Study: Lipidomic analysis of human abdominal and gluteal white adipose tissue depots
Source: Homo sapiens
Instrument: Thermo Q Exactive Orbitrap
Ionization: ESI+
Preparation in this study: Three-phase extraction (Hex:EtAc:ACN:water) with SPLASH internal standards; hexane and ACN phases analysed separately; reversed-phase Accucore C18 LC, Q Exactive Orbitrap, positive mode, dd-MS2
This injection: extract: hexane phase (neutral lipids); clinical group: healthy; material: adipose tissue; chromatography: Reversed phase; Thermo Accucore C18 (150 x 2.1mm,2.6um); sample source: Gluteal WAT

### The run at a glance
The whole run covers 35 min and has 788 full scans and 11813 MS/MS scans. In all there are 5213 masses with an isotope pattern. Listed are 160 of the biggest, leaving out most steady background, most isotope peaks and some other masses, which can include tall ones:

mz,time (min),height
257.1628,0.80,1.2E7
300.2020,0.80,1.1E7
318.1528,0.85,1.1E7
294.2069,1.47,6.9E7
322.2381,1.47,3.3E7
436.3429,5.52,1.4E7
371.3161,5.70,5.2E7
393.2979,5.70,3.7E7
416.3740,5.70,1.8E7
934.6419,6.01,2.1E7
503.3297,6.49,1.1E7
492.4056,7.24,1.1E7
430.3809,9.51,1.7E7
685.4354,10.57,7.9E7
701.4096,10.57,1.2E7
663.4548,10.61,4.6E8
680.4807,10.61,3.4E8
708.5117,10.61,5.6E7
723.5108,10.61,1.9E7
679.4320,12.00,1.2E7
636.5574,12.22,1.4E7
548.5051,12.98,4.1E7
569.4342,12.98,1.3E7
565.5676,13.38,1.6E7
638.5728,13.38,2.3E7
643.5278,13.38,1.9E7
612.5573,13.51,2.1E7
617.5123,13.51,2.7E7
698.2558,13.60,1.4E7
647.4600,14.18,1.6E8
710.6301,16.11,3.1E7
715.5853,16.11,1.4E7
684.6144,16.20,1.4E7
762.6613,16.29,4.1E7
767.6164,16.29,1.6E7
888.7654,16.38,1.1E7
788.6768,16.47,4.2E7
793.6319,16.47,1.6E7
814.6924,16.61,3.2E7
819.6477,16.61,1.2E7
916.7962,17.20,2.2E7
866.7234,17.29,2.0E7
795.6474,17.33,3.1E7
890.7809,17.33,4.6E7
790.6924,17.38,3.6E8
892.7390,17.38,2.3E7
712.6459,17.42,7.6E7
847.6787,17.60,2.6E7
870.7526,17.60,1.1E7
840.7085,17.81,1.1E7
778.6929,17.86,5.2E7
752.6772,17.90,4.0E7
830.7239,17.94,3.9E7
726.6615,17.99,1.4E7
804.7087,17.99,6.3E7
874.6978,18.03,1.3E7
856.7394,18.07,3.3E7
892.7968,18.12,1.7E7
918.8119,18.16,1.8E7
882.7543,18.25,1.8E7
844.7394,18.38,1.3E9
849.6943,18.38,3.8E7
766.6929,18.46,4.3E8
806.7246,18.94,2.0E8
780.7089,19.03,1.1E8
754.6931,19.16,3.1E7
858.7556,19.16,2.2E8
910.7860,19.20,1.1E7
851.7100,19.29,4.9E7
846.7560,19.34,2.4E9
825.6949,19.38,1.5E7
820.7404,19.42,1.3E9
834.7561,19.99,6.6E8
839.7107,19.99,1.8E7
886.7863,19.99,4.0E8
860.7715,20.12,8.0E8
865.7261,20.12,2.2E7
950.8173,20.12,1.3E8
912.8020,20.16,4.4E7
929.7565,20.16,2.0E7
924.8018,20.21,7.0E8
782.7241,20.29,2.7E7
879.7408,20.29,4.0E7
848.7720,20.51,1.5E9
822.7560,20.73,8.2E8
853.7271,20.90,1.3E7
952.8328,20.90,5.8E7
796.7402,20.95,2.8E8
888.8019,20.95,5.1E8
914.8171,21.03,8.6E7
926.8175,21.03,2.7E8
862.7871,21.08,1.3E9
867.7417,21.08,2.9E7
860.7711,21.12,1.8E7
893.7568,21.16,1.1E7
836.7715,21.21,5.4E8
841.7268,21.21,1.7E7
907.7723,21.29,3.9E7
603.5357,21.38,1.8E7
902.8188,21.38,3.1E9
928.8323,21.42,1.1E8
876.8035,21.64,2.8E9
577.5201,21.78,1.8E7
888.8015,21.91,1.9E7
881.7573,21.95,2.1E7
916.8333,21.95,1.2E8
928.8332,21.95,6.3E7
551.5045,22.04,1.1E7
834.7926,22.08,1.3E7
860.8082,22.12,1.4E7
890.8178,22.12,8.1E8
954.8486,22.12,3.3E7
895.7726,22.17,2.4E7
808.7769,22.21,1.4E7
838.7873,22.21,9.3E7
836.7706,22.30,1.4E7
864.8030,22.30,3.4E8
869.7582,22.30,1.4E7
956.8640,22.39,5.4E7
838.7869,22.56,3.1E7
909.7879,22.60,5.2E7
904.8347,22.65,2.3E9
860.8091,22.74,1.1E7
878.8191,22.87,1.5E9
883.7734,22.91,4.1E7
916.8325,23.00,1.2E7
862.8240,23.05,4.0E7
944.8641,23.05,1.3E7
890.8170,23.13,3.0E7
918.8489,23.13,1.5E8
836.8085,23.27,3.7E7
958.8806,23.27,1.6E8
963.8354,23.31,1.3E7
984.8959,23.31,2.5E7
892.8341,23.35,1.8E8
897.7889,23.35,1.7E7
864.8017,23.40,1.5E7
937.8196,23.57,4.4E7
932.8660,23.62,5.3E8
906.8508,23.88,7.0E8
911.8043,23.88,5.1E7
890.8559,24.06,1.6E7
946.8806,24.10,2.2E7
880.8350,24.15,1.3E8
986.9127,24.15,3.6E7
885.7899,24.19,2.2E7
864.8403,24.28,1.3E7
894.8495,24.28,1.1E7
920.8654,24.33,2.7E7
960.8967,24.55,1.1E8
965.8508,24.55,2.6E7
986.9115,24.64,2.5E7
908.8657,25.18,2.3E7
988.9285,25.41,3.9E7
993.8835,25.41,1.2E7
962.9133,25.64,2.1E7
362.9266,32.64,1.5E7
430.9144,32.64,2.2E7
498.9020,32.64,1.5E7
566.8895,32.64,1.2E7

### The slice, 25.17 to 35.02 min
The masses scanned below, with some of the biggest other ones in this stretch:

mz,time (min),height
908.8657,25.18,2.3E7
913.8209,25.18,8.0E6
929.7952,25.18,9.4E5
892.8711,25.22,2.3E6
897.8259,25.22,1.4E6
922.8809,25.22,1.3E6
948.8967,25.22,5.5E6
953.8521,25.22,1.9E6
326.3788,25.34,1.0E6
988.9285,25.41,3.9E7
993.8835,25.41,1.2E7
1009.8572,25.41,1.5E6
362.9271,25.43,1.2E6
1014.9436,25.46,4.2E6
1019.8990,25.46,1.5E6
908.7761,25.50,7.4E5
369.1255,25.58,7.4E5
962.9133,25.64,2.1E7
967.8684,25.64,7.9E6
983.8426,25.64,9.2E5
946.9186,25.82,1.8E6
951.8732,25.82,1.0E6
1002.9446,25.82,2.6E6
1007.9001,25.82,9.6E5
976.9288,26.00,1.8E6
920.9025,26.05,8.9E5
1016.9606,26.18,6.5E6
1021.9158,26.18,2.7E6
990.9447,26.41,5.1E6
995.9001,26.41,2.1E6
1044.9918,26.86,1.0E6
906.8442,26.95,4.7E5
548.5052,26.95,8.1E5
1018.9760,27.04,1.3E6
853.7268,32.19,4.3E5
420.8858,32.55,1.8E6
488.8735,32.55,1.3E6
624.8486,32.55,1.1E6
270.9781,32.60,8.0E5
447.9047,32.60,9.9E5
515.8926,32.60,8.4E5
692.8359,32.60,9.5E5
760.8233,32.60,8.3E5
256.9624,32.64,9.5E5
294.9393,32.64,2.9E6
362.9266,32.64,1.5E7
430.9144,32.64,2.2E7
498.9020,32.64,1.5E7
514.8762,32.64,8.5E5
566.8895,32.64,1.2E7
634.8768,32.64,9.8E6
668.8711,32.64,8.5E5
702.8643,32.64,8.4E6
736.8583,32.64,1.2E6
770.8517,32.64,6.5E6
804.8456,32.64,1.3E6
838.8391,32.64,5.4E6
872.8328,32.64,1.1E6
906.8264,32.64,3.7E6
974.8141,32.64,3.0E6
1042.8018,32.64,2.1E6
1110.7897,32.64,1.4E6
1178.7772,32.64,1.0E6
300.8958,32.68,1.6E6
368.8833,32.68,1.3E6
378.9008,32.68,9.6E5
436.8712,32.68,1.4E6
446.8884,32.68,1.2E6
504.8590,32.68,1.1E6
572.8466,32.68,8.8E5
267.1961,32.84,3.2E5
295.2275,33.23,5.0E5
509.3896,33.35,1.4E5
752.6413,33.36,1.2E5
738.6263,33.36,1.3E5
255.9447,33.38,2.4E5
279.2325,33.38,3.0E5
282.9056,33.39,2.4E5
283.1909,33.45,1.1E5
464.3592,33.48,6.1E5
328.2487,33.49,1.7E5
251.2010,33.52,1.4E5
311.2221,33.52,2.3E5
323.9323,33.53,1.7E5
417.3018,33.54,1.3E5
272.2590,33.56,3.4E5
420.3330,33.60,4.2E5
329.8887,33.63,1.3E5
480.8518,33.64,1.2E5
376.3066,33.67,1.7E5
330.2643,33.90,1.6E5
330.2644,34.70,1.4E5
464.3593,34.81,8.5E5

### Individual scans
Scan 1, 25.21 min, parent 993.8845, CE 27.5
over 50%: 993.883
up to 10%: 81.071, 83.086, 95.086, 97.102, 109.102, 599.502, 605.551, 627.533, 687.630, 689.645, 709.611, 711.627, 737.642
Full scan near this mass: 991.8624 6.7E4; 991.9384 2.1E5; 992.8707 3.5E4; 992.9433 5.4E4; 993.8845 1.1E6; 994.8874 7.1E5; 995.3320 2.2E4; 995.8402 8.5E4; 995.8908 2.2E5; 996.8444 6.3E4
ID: Tentative composition C63H118NaO6+.
Peaks:
993.883 = C63H118NaO6+ (precursor)
711.627 = C45H84NaO4+
689.645 = C43H86NaO4+
627.533 = C39H72NaO4+
599.502 = C37H68NaO4+
109.102 = C8H13+
97.102 = C7H13+
95.086 = C7H11+
83.086 = C6H11+
81.071 = C6H9+

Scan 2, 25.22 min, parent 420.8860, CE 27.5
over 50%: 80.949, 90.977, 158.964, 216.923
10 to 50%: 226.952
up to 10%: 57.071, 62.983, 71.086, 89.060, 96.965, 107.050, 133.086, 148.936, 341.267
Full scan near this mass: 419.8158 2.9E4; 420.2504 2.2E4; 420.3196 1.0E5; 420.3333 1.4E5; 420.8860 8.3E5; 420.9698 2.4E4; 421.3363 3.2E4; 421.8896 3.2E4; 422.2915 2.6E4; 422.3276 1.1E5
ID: Reads as inorganic or metal-containing ion. (p = 0.80)

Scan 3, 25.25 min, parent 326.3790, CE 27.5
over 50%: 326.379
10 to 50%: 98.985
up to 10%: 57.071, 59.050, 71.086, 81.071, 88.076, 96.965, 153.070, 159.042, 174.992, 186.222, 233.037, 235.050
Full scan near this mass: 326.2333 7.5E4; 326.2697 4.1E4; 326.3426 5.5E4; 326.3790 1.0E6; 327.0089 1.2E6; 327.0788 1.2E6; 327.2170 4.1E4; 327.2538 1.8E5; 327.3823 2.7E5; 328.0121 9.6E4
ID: Tentative composition C22H48N+.

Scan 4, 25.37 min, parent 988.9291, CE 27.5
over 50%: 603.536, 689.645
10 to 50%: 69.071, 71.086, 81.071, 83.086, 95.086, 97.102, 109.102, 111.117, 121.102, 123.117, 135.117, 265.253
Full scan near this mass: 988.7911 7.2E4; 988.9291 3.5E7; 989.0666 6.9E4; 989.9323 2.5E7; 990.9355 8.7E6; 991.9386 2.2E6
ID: Appears at about the same time as scan 1, and the two masses fit one molecule, C63H118O6, as [M+Na]+ there and [M+NH4]+ here. [M+NH4]+ of TG 60:2, C63H118O6 (rule-based lipid annotation). Only the total of carbons and double bonds is known.
Peaks:
689.645 = C45H85O4+
603.536 = C39H71O4+
111.117 = C8H15+
109.102 = C8H13+
97.102 = C7H13+
95.086 = C7H11+
83.086 = C6H11+
81.071 = C6H9+
71.086 = C5H11+
69.071 = C5H9+

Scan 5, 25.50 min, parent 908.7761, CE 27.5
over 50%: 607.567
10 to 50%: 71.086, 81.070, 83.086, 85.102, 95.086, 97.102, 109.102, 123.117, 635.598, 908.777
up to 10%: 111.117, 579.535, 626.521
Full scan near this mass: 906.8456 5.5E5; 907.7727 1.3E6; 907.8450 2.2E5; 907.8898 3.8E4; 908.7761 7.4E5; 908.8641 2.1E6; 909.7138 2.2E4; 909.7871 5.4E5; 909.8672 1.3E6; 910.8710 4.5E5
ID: Tentative composition C57H104NaO6+. The spectrum may be mixed.

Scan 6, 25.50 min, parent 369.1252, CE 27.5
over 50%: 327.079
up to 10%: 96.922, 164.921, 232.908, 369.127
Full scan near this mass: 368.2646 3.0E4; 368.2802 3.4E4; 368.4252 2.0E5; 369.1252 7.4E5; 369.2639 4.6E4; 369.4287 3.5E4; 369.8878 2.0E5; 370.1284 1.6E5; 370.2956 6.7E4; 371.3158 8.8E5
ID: [M+H]+ of C21H21O4P; best candidate, uncertain: 2-Isopropylphenyl diphenyl phosphate, CC(C)c1ccccc1OP(=O)(Oc1ccccc1)Oc1ccccc1. (p = 0.56). Likely class: Organic phosphoric acids and derivatives.
Chance of each structure for C21H21O4P [M+H]+:
2-Isopropylphenyl diphenyl phosphate, CC(C)c1ccccc1OP(=O)(Oc1ccccc1)Oc1ccccc1, p=0.56
diphenyl (4-propan-2-ylphenyl) phosphate, CC(C)c1ccc(OP(=O)(Oc2ccccc2)Oc2ccccc2)cc1, p=0.16
other, p=0.28
Peaks:
369.127 = C21H22O4P+ (precursor)
327.079 = C18H16O4P+ (loss of C3H6)

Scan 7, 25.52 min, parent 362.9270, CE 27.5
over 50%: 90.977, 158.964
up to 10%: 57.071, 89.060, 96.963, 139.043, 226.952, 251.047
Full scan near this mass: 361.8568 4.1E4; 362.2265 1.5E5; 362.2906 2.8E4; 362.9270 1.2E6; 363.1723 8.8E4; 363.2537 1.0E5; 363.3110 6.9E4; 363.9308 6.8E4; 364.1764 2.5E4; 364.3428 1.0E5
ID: Reads as salt cluster ion. (p = 0.94)

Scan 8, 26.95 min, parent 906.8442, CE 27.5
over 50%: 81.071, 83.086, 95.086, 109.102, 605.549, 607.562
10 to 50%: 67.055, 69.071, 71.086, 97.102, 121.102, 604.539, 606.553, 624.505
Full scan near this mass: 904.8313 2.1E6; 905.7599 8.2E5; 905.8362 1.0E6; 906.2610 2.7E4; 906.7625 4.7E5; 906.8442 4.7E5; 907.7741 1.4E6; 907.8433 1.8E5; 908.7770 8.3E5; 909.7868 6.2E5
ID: By mass alone: 109.102 C8H13+, 97.102 C7H13+, 95.086 C7H11+, 83.086 C6H11+, 81.071 C6H9+, 71.086 C5H11+, 69.071 C5H9+, 67.055 C5H7+.

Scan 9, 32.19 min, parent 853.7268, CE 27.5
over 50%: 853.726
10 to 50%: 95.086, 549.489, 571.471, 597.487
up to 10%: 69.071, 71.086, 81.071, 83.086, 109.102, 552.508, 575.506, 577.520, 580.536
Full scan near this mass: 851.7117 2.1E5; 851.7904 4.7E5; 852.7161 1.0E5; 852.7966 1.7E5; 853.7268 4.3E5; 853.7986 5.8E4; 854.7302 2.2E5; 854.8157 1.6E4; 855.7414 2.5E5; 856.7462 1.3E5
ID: Tentative composition C53H98NaO6+.
Peaks:
853.726 = C53H98NaO6+ (precursor)
597.487 = C37H66NaO4+
575.506 = C37H67O4+
571.471 = C35H64NaO4+
109.102 = C8H13+
95.086 = C7H11+
83.086 = C6H11+
81.071 = C6H9+
71.086 = C5H11+
69.071 = C5H9+

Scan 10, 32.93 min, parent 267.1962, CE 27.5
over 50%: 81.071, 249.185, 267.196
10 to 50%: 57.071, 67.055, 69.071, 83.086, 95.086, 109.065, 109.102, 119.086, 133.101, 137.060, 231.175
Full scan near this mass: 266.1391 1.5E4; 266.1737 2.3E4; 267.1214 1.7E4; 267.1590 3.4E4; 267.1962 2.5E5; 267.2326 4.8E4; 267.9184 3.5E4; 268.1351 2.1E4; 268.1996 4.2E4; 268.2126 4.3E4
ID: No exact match. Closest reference: FA 18:2;O3 ([M+H-2H2O]+ 293.2111), shifted by -26.0157 (-C2H2). That gives C16H27O3+. The scaffold is a hypothesis.
Peaks:
267.196 = C16H27O3+ (precursor)
249.185 = C16H25O2+ (loss of H2O)
231.175 = C16H23O+ (loss of 2 H2O)
133.101 = C10H13+
119.086 = C9H11+
109.102 = C8H13+
109.065 = C7H9O+
95.086 = C7H11+
83.086 = C6H11+
81.071 = C6H9+
69.071 = C5H9+
67.055 = C5H7+
57.071 = C4H9+

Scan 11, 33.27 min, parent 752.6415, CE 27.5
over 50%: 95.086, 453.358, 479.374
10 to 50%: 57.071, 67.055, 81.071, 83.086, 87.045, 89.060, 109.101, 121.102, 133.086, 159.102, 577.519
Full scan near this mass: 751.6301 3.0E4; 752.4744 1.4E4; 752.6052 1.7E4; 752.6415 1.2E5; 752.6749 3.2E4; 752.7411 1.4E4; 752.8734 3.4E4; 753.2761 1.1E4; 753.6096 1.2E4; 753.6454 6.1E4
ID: Tentative composition C45H86NO7+.
Peaks:
479.374 = C29H51O5+
159.102 = C8H15O3+
109.101 = C8H13+
95.086 = C7H11+
87.045 = C4H7O2+
83.086 = C6H11+
81.071 = C6H9+
67.055 = C5H7+
57.071 = C4H9+

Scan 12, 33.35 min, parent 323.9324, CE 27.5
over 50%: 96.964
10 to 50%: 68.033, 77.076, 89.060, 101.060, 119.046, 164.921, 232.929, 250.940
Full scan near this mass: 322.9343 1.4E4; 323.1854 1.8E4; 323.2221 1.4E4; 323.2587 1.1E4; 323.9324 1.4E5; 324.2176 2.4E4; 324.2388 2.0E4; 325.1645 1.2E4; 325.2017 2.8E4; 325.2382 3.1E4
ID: Reads as inorganic or metal-containing ion. (p = 0.80)

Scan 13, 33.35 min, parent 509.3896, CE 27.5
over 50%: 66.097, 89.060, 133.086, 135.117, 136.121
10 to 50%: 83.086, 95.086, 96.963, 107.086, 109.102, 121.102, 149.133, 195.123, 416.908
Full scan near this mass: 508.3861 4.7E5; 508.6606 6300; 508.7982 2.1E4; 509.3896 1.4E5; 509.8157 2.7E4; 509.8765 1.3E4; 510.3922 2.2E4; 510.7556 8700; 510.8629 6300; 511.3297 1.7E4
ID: Likely formula C26H50O8 ([M+NH4]+, ion C26H54NO8+). What was isolated is the M+1 isotope of that ion. (p = 0.72)

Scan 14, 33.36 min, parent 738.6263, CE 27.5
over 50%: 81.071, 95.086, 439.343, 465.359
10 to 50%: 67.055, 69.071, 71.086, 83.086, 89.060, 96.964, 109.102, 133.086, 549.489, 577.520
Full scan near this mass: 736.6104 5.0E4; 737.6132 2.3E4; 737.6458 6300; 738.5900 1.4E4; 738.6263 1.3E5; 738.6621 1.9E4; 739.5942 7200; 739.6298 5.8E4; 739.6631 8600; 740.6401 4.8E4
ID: Tentative composition C44H84NO7+.
Peaks:
577.520 = C37H69O4+
549.489 = C35H65O4+
465.359 = C28H49O5+
439.343 = C26H47O5+
109.102 = C8H13+
95.086 = C7H11+
83.086 = C6H11+
81.071 = C6H9+
71.086 = C5H11+
69.071 = C5H9+
67.055 = C5H7+

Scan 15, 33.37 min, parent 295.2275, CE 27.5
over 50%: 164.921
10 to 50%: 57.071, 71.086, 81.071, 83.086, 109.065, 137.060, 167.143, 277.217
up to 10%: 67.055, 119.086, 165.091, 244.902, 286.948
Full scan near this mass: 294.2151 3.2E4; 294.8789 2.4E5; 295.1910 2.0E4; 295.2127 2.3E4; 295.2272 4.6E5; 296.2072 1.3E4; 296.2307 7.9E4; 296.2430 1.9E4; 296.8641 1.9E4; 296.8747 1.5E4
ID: Likely formula C18H30O3 ([M+H]+, ion C18H31O3+). (p = 0.77).
Peaks:
277.217 = C18H29O2+ (loss of H2O)
167.143 = C11H19O+
165.091 = C10H13O2+
137.060 = C8H9O2+
119.086 = C9H11+
109.065 = C7H9O+
83.086 = C6H11+
81.071 = C6H9+
71.086 = C5H11+
67.055 = C5H7+
57.071 = C4H9+

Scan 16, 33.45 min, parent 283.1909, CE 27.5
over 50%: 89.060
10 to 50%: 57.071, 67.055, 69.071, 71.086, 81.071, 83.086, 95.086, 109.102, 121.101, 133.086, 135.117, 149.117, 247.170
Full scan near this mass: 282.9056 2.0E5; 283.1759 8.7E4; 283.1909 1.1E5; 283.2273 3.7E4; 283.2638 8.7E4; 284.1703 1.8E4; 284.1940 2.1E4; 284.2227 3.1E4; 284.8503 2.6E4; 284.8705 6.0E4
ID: Likely formula C16H26O4 ([M+H]+, ion C16H27O4+). (p = 0.78) The spectrum may be mixed.
Peaks:
247.170 = C16H23O2+ (loss of 2 H2O)
109.102 = C8H13+
95.086 = C7H11+
83.086 = C6H11+
81.071 = C6H9+
71.086 = C5H11+
69.071 = C5H9+
67.055 = C5H7+
57.071 = C4H9+

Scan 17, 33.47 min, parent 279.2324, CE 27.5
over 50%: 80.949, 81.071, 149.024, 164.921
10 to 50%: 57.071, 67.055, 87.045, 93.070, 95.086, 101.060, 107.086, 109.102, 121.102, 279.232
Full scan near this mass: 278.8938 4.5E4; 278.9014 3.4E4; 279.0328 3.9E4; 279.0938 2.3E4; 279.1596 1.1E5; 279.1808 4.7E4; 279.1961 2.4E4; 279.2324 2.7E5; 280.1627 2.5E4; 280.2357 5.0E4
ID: Tentative composition C18H31O2+. (p = 0.76) The spectrum may be mixed.
Peaks:
279.232 = C18H31O2+ (precursor)
109.102 = C8H13+
107.086 = C8H11+
101.060 = C5H9O2+
95.086 = C7H11+
93.070 = C7H9+
87.045 = C4H7O2+
81.071 = C6H9+
67.055 = C5H7+
57.071 = C4H9+

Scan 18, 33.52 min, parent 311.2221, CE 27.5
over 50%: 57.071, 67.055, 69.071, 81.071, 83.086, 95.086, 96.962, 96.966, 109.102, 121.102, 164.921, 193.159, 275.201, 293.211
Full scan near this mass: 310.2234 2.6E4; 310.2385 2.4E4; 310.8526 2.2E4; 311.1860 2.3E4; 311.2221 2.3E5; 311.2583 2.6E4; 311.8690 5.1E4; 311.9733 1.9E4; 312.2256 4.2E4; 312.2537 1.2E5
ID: The ion is C18H31O4+. (p = 1.00).
Peaks:
275.201 = C18H27O2+ (loss of 2 H2O)
193.159 = C13H21O+
109.102 = C8H13+
95.086 = C7H11+
83.086 = C6H11+
81.071 = C6H9+
69.071 = C5H9+
67.055 = C5H7+
57.071 = C4H9+

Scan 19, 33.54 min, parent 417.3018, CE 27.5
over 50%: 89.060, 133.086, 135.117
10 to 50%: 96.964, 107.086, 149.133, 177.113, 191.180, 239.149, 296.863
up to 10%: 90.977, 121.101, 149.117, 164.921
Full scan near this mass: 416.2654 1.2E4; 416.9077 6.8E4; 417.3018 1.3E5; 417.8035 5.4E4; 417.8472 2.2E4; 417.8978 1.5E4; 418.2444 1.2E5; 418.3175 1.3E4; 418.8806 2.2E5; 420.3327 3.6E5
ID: By mass alone: 107.086 C8H11+, 89.060 C4H9O2+.

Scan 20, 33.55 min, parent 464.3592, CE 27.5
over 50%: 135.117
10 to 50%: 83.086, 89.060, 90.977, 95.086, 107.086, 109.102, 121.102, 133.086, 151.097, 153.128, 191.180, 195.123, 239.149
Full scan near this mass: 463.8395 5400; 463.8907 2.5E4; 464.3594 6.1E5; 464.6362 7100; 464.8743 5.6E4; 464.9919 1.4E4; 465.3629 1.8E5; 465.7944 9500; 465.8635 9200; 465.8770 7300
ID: Tentative formulas, best first: C24H50NO7+, score 0.86. Top candidate: [M+NH4]+ of C24H46O7. Assuming C24H50NO7+: assigned ions: 239.149 C10H23O6+, 195.123 C8H19O5+, 191.180 C14H23+, 153.128 C10H17O+, 151.097 C6H15O4+, 109.102 C8H13+, 107.086 C8H11+, 95.086 C7H11+, 83.086 C6H11+.

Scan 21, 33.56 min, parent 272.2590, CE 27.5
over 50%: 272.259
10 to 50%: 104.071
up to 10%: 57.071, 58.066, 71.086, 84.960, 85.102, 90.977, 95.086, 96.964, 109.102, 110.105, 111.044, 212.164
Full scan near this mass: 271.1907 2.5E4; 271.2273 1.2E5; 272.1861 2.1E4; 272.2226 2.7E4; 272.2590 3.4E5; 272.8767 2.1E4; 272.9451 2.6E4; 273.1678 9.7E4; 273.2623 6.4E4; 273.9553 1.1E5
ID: [M+H]+ of C16H33NO2; a weak lead is 2-(Dodecyldimethylammonio)acetate, CCCCCCCCCCCC[N+](C)(C)CC(=O)[O-] or something close to it. (p = 0.68). Likely class: Carboxylic acids and derivatives.
Peaks:
272.259 = C16H34NO2+ (precursor)
109.102 = C8H13+
104.071 = C4H10NO2+
95.086 = C7H11+
85.102 = C6H13+
71.086 = C5H11+
58.066 = C3H8N+
57.071 = C4H9+

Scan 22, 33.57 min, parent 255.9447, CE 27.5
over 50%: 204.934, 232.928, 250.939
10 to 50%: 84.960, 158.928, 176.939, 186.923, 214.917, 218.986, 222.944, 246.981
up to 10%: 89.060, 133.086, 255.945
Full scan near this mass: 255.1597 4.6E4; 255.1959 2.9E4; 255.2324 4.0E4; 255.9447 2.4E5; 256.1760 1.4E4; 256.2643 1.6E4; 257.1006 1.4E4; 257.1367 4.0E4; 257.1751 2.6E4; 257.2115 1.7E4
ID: Reads as inorganic or metal-containing ion. (p = 0.80)

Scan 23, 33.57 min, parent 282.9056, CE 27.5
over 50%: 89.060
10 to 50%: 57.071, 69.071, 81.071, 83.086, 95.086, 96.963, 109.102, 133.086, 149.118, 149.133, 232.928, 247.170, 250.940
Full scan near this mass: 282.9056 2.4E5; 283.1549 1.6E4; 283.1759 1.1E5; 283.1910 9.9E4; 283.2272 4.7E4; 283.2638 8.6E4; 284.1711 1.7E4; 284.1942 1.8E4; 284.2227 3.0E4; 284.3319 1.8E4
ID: By mass alone: 81.071 C6H9+, 69.071 C5H9+. The spectrum may be mixed.

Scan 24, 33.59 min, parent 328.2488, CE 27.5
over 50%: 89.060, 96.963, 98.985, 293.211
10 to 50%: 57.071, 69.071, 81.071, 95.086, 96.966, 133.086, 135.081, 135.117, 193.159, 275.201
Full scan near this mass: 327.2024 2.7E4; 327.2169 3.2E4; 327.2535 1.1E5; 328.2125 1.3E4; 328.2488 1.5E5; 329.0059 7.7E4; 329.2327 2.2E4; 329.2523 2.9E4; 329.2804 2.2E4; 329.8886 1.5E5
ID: Likely formula C18H30O4 ([M+NH4]+, ion C18H34NO4+). (p = 0.95).
Peaks:
275.201 = C18H27O2+ (loss of 2 H2O + NH3)
193.159 = C13H21O+
135.081 = C9H11O+
95.086 = C7H11+
81.071 = C6H9+
69.071 = C5H9+
57.071 = C4H9+

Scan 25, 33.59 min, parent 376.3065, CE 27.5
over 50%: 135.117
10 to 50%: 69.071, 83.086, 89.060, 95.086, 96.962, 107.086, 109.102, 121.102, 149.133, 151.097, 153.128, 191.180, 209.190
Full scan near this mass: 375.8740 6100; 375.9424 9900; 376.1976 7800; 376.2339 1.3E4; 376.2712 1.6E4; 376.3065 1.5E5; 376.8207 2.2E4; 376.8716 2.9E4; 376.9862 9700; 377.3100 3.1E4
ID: Tentative composition C20H42NO5+. (p = 0.67).
Peaks:
191.180 = C14H23+
153.128 = C10H17O+
151.097 = C6H15O4+
109.102 = C8H13+
107.086 = C8H11+
95.086 = C7H11+
83.086 = C6H11+
69.071 = C5H9+

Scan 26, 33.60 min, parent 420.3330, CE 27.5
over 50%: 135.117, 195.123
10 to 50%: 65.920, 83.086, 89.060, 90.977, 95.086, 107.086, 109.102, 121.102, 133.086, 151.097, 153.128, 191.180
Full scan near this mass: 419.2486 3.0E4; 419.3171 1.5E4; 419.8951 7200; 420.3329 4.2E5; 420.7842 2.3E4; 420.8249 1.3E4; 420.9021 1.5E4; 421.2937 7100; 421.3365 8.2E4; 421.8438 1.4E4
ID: Likely formula C22H42O6 ([M+NH4]+, ion C22H46NO6+). A better scan would help confirm this. (p = 0.85).
Peaks:
195.123 = C8H19O5+
191.180 = C14H23+
153.128 = C10H17O+
151.097 = C6H15O4+
109.102 = C8H13+
107.086 = C8H11+
95.086 = C7H11+
83.086 = C6H11+

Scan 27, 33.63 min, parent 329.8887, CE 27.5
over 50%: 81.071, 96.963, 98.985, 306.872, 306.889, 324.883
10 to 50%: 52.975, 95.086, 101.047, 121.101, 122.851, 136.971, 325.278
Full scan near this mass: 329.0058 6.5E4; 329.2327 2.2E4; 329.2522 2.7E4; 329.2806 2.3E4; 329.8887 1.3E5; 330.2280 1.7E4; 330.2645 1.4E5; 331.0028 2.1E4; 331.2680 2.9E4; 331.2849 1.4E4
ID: Reads as inorganic or metal-containing ion. (p = 0.65) The spectrum may be mixed.

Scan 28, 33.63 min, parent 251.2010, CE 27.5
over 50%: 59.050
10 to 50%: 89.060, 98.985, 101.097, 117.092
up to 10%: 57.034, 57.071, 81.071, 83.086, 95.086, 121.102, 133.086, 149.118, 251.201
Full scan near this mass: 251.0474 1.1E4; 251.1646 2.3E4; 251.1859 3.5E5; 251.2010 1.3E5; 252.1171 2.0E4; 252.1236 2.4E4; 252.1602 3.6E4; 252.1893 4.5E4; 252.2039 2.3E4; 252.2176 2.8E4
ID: Likely formula C16H26O2 ([M+H]+, ion C16H27O2+). (p = 0.78) The spectrum may be mixed.
Peaks:
251.201 = C16H27O2+ (precursor)
117.092 = C6H13O2+
101.097 = C6H13O+
95.086 = C7H11+
83.086 = C6H11+
81.071 = C6H9+
59.050 = C3H7O+
57.071 = C4H9+
57.034 = C3H5O+

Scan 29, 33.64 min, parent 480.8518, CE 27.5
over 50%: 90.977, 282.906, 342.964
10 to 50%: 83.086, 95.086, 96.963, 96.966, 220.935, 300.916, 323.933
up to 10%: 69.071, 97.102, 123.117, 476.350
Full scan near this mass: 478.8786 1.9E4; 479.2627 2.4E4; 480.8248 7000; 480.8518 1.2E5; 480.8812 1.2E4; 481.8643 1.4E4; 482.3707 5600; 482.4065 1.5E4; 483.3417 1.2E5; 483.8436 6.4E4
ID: Reads as inorganic or metal-containing ion. (p = 0.80)

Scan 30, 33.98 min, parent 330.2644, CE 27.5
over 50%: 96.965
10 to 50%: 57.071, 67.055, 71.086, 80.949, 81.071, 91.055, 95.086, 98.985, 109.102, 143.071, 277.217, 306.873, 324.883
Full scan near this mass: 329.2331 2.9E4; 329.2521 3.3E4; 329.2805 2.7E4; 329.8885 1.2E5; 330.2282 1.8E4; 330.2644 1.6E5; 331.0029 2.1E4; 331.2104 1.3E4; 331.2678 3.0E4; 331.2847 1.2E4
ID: The ion is C18H36NO4+. The spectrum may be mixed.

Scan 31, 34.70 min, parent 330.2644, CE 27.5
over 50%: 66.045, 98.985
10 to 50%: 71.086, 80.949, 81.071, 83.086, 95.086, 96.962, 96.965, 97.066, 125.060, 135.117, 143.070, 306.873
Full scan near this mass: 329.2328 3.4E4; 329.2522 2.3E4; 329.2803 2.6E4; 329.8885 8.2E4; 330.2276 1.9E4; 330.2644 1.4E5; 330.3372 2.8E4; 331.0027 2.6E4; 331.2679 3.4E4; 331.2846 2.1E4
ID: Tentative composition C18H36NO4+. (p = 0.80) The spectrum may be mixed.
Peaks:
143.070 = C7H11O3+
125.060 = C7H9O2+
97.066 = C6H9O+
95.086 = C7H11+
83.086 = C6H11+
81.071 = C6H9+
71.086 = C5H11+

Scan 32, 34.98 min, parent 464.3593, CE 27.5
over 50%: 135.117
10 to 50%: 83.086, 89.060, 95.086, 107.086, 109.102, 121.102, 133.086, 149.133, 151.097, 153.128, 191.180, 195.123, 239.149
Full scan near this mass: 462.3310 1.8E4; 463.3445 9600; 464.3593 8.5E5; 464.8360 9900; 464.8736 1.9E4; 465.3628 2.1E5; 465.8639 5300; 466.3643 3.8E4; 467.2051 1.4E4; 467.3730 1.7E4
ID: C24H50NO7+ fits the precursor's mass; [M+NH4]+ of C24H46O7. Structure not assigned.
Peaks:
239.149 = C10H23O6+
195.123 = C8H19O5+
191.180 = C14H23+
153.128 = C10H17O+
151.097 = C6H15O4+
109.102 = C8H13+
107.086 = C8H11+
95.086 = C7H11+
83.086 = C6H11+

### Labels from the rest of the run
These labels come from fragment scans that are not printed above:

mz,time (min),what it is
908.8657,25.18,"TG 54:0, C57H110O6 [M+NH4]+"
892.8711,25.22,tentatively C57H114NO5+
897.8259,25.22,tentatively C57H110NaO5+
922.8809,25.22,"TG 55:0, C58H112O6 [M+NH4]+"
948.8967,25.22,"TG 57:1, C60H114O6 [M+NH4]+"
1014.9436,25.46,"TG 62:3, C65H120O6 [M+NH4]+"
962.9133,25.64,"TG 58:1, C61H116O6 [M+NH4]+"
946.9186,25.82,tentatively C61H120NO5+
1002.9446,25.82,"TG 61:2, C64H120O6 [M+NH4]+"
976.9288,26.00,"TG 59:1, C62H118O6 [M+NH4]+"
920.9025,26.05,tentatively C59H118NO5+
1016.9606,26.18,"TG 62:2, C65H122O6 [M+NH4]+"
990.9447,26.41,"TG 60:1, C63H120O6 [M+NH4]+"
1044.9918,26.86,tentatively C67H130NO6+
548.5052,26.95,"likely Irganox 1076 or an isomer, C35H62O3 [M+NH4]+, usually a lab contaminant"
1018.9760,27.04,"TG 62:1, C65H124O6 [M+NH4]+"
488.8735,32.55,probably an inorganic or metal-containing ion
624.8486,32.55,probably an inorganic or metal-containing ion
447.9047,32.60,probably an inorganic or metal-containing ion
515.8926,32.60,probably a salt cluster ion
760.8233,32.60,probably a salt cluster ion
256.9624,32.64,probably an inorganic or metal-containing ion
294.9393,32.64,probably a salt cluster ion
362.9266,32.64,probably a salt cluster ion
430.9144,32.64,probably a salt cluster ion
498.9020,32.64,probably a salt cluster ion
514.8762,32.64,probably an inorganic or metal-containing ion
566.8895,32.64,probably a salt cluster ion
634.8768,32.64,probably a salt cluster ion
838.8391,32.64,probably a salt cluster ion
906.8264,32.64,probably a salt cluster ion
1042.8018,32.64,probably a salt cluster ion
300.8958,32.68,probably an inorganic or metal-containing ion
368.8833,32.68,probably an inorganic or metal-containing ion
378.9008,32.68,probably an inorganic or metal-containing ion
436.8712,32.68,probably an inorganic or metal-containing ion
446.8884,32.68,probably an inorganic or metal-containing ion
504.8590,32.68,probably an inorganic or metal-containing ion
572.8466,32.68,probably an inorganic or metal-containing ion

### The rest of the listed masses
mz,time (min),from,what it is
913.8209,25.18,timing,probably [M+Na]+ of the molecule that gives 908.8657 (TG 54:0)
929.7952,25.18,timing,probably [M+K]+ of the molecule that gives 908.8657 (TG 54:0)
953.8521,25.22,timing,probably [M+Na]+ of the molecule that gives 948.8967 (TG 57:1)
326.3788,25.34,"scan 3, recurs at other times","tentatively C22H48N+ (perhaps background, or a peak's tail)"
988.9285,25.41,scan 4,"TG 60:2, C63H118O6 [M+NH4]+"
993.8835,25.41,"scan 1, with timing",probably [M+Na]+ of the molecule that gives 988.9285 (TG 60:2)
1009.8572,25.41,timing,probably [M+K]+ of the molecule that gives 988.9285 (TG 60:2)
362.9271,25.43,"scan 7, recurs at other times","probably a salt cluster ion (perhaps background, or a peak's tail)"
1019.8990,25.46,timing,probably [M+Na]+ of the molecule that gives 1014.9436 (TG 62:3)
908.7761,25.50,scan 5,perhaps an isotope peak of C57H104NaO6+
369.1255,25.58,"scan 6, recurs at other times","tentatively 2-Isopropylphenyl diphenyl phosphate, C21H21O4P [M+H]+, usually a lab contaminant (perhaps background, or a peak's tail)"
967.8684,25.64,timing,probably [M+Na]+ of the molecule that gives 962.9133 (TG 58:1)
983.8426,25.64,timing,probably [M+K]+ of the molecule that gives 962.9133 (TG 58:1)
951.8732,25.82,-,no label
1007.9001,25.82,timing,probably [M+Na]+ of the molecule that gives 1002.9446 (TG 61:2)
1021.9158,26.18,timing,probably [M+Na]+ of the molecule that gives 1016.9606 (TG 62:2)
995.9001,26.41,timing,probably [M+Na]+ of the molecule that gives 990.9447 (TG 60:1)
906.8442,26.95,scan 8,no label
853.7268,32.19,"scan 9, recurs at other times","tentatively C53H98NaO6+ (perhaps background, or a peak's tail)"
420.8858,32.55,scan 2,probably an inorganic or metal-containing ion
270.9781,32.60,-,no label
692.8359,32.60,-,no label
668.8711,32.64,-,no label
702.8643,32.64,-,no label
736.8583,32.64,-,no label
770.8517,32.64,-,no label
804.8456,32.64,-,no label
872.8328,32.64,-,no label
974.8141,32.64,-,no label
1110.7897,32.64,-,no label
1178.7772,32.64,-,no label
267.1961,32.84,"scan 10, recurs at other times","C16H27O3+ (perhaps background, or a peak's tail)"
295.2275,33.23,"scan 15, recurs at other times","probably C18H30O3 [M+H]+ (perhaps background, or a peak's tail)"
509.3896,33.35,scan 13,perhaps an isotope peak of C26H54NO8+
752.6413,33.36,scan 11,tentatively C45H86NO7+
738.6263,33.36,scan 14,tentatively C44H84NO7+
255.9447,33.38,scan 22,probably an inorganic or metal-containing ion
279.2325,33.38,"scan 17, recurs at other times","tentatively C18H31O2+ (the spectrum may be mixed) (perhaps background, or a peak's tail)"
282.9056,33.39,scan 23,no label
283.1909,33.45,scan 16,probably C16H26O4 [M+H]+ (the spectrum may be mixed)
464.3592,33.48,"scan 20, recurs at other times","no label (perhaps background, or a peak's tail)"
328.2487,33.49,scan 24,probably C18H30O4 [M+NH4]+
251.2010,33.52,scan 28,probably C16H26O2 [M+H]+ (the spectrum may be mixed)
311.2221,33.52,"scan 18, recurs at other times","C18H31O4+ (perhaps background, or a peak's tail)"
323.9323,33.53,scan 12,probably an inorganic or metal-containing ion
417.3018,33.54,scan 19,no label
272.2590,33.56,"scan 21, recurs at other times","tentatively 2-(Dodecyldimethylammonio)acetate or an isomer, C16H33NO2 [M+H]+, usually a lab contaminant (perhaps background, or a peak's tail)"
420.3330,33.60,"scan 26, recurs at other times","probably C22H42O6 [M+NH4]+ (perhaps background, or a peak's tail)"
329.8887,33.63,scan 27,probably an inorganic or metal-containing ion
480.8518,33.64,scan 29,probably an inorganic or metal-containing ion
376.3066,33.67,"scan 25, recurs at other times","tentatively C20H42NO5+ (perhaps background, or a peak's tail)"
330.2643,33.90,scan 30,probably C18H36NO4+ (the spectrum may be mixed)
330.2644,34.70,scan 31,tentatively C18H36NO4+ (the spectrum may be mixed)
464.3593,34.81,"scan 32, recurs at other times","probably C24H46O7 [M+NH4]+ (perhaps background, or a peak's tail)"

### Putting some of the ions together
- At 25.18 min, 3 masses probably come from one molecule, TG 54:0 (C57H110O6): 908.8657 [M+NH4]+, 913.8209 [M+Na]+ and 929.7952 [M+K]+.
- At 25.22 min, 2 masses probably come from one molecule, TG 57:1 (C60H114O6): 948.8967 [M+NH4]+ and 953.8521 [M+Na]+.
- At 25.41 min, 3 masses probably come from one molecule, TG 60:2 (C63H118O6): 988.9285 [M+NH4]+, 993.8835 [M+Na]+ and 1009.8572 [M+K]+.
- At 25.46 min, 2 masses probably come from one molecule, TG 62:3 (C65H120O6): 1014.9436 [M+NH4]+ and 1019.8990 [M+Na]+.
- At 25.64 min, 3 masses probably come from one molecule, TG 58:1 (C61H116O6): 962.9133 [M+NH4]+, 967.8684 [M+Na]+ and 983.8426 [M+K]+.
- At 25.82 min, 2 masses probably come from one molecule, TG 61:2 (C64H120O6): 1002.9446 [M+NH4]+ and 1007.9001 [M+Na]+.
- At 26.18 min, 2 masses probably come from one molecule, TG 62:2 (C65H122O6): 1016.9606 [M+NH4]+ and 1021.9158 [M+Na]+.
- At 26.41 min, 2 masses probably come from one molecule, TG 60:1 (C63H120O6): 990.9447 [M+NH4]+ and 995.9001 [M+Na]+.